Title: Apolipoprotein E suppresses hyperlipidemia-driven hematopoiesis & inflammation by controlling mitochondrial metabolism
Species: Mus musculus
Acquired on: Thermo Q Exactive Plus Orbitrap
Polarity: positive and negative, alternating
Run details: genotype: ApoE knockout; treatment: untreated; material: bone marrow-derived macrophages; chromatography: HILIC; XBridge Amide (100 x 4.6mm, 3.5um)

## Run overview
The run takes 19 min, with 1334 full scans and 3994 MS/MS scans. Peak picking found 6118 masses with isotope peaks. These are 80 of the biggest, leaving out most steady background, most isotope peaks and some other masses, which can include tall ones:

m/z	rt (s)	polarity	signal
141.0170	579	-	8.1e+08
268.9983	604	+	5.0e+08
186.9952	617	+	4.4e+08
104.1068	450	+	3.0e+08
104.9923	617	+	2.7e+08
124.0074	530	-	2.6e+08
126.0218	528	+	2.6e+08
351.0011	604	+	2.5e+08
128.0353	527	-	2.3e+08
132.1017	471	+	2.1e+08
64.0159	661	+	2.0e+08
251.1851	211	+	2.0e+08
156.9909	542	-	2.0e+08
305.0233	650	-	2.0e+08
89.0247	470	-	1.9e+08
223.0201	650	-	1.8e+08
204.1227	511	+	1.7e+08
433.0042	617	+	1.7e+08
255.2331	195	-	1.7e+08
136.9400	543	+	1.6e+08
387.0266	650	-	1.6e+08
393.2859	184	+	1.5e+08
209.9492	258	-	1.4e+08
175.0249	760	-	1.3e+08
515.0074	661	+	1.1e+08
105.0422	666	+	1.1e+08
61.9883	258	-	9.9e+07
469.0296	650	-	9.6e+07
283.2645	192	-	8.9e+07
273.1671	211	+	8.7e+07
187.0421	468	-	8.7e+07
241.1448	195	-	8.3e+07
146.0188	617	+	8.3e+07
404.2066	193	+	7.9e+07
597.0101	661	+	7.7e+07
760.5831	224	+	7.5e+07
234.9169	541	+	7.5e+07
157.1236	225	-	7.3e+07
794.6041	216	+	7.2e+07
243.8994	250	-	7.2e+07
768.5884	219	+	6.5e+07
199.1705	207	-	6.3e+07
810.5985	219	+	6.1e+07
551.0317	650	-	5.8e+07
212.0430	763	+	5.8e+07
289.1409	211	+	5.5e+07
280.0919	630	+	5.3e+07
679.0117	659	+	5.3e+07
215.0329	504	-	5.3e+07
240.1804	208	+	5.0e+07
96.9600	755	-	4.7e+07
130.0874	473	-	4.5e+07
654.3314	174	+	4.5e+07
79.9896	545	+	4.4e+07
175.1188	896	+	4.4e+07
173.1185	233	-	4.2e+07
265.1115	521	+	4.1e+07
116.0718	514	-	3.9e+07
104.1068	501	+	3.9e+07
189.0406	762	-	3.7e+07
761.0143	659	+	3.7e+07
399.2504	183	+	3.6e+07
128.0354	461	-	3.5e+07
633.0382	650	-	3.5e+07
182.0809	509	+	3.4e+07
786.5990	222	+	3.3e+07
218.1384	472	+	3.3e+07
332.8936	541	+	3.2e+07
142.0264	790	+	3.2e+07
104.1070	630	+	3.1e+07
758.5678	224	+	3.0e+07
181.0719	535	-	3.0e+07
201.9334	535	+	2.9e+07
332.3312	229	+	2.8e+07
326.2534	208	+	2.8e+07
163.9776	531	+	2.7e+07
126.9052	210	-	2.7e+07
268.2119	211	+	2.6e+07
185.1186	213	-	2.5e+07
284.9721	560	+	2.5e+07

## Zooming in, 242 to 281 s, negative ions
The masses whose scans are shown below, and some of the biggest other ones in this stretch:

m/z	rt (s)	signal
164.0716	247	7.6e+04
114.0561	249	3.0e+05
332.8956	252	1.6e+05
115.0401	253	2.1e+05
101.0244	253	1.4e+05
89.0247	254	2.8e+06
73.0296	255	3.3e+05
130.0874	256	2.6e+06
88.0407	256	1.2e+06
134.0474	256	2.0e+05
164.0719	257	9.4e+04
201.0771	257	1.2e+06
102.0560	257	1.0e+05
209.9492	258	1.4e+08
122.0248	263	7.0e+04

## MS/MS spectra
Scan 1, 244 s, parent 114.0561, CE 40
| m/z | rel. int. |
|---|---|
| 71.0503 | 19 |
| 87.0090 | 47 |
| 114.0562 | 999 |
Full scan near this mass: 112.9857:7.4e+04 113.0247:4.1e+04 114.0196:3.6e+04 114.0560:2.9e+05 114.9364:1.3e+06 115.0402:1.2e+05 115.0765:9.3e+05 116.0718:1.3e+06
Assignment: Best ion formula, uncertain: C5H8NO2-.

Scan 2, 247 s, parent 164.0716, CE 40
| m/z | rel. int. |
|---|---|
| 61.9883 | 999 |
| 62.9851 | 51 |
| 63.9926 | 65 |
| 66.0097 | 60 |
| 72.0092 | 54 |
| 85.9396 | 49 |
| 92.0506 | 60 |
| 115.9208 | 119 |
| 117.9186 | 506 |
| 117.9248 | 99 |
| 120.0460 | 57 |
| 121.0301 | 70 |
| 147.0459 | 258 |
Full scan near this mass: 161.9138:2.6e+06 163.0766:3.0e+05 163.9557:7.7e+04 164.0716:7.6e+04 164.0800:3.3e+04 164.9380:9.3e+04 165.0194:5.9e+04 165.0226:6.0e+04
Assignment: Composition C9H10NO2-; not identified further. Much of the strong signal is not assigned to this ion. The spectrum may be mixed.

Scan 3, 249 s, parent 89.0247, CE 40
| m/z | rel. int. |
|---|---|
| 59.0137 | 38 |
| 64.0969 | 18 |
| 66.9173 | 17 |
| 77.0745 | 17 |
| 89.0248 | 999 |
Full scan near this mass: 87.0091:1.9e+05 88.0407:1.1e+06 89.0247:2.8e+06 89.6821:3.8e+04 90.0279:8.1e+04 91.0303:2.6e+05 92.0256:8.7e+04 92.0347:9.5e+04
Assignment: Best ion formula, uncertain: C3H5O3-.

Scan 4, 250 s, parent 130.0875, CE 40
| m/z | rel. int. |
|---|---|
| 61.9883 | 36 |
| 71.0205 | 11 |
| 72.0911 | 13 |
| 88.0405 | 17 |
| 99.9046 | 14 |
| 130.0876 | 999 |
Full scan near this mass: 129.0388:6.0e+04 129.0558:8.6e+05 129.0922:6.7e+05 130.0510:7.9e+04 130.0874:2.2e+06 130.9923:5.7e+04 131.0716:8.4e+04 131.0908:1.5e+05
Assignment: Composition C6H12NO2-; not identified further.

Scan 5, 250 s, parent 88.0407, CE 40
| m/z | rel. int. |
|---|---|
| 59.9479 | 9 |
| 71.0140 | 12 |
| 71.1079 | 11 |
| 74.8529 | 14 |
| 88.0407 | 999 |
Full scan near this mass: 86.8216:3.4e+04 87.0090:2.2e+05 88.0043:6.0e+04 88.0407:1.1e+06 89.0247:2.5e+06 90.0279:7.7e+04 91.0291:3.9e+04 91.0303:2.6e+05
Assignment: Best ion formula, uncertain: C3H6NO2-.

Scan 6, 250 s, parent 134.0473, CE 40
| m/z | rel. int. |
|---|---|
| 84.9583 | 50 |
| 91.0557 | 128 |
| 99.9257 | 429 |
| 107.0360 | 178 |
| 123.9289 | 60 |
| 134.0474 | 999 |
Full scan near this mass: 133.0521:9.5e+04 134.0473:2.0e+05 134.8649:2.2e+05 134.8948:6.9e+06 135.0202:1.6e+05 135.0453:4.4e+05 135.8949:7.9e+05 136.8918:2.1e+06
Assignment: Composition C5H4N5-; not identified further.

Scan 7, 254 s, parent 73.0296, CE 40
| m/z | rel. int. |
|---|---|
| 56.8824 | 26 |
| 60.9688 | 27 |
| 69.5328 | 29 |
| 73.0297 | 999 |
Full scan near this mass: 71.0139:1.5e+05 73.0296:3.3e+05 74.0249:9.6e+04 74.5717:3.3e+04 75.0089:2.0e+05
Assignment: Best ion formula, uncertain: C3H5O2-. This scan alone may not settle the call.

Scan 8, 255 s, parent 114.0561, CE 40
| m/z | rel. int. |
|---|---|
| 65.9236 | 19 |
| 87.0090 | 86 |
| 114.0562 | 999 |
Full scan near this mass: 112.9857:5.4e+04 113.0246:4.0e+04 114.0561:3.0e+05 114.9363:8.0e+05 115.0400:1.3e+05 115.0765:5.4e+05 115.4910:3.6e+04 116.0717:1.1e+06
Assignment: Composition C5H8NO2-; not identified further. This scan alone may not settle the call.

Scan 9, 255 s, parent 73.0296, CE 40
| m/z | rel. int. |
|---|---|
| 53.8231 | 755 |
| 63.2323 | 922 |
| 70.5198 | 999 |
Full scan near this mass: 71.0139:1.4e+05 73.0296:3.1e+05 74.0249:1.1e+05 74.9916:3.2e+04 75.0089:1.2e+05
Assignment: Best ion formula, uncertain: C3H5O2-. This scan alone may not settle the call. Much of the strong signal is not assigned to this ion.

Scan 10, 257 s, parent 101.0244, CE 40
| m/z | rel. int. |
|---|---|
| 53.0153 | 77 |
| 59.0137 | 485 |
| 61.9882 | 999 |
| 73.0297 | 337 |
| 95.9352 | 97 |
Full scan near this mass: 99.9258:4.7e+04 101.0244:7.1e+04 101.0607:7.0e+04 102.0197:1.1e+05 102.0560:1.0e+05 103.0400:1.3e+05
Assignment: Composition C4H5O3-; not identified further. Much of the strong signal is not assigned to this ion.

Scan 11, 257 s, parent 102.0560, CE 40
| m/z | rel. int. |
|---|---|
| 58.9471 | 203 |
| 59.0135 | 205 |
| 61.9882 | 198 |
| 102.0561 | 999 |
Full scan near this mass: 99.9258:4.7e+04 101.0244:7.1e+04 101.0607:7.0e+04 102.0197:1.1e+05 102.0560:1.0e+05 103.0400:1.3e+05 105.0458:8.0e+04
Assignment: Composition C4H8NO2-; not identified further. The spectrum may be mixed.

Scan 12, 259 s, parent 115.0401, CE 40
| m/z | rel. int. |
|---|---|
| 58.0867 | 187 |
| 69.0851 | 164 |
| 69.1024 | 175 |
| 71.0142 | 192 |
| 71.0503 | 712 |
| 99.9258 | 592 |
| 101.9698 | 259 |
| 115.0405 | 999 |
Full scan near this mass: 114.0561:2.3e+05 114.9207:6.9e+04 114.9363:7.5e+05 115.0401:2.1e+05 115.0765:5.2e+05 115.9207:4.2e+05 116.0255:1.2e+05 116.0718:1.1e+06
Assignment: [M-H]- of C5H8O3; a weak lead is Levulinic acid, CC(=O)CCC(=O)O or something close to it. The spectrum may be mixed.

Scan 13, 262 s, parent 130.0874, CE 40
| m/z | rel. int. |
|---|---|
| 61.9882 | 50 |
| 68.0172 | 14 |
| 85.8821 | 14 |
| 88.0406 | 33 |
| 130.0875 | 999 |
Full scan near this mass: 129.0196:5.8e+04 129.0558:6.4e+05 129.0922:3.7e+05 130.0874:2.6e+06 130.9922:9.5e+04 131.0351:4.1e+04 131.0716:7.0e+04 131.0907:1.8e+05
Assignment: Composition C6H12NO2-; not identified further.

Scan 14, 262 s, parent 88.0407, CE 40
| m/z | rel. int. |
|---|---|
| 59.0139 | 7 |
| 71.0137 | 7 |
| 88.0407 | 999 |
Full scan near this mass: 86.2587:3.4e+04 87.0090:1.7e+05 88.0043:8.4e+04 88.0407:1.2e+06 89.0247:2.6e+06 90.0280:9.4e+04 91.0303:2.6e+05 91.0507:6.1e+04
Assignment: [M-H]- of C3H7NO2; a weak lead is Alanine, CC(N)C(=O)O or something close to it. Class: Carboxylic acids and derivatives.
Fragment ions:
- 88.0407 C3H6NO2- (precursor)
- 71.0137 C3H3O2-
- 59.0139 C2H3O2-
Structure candidates for C3H7NO2 [M-H]-, most likely first:
- Alanine, CC(N)C(=O)O 41%
- beta-Alanine, NCCC(=O)O 6%
- other 53%

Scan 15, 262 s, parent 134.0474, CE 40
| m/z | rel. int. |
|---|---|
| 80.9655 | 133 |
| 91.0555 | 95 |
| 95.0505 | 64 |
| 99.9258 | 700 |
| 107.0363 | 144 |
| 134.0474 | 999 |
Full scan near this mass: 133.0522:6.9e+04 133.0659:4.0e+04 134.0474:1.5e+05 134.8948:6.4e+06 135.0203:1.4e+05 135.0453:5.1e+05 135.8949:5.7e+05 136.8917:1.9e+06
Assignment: Best ion formula, uncertain: C5H4N5-.

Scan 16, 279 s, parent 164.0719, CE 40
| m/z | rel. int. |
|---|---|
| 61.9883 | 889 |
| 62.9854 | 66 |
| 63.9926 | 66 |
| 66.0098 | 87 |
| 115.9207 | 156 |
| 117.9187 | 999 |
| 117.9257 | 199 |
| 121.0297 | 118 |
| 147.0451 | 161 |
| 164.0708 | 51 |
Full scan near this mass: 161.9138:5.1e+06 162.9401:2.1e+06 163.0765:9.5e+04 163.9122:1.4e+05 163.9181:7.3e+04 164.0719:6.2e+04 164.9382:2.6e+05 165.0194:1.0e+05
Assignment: Composition C9H10NO2-; not identified further. Much of the strong signal is not assigned to this ion. The spectrum may be mixed.

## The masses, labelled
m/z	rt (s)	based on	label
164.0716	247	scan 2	probably C9H10NO2- (the spectrum may be mixed)
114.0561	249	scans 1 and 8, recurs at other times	tentatively C5H8NO2- (perhaps background, or a peak's tail)
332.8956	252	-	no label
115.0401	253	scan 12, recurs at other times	tentatively Levulinic acid or an isomer, C5H8O3 [M-H]- (the spectrum may be mixed) (perhaps background, or a peak's tail)
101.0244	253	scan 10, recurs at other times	probably C4H5O3- (the spectrum may be mixed) (perhaps background, or a peak's tail)
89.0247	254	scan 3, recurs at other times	tentatively C3H5O3- (perhaps background, or a peak's tail)
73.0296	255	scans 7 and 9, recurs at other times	tentatively C3H5O2- (perhaps background, or a peak's tail)
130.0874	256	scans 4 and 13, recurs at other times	probably C6H12NO2- (perhaps background, or a peak's tail)
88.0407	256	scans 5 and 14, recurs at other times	tentatively Alanine or an isomer, C3H7NO2 [M-H]- (perhaps background, or a peak's tail)
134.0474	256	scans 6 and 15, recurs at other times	probably C5H4N5- (perhaps background, or a peak's tail)
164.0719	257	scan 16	probably C9H10NO2- (the spectrum may be mixed)
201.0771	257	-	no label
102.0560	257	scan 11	probably C4H8NO2- (the spectrum may be mixed)
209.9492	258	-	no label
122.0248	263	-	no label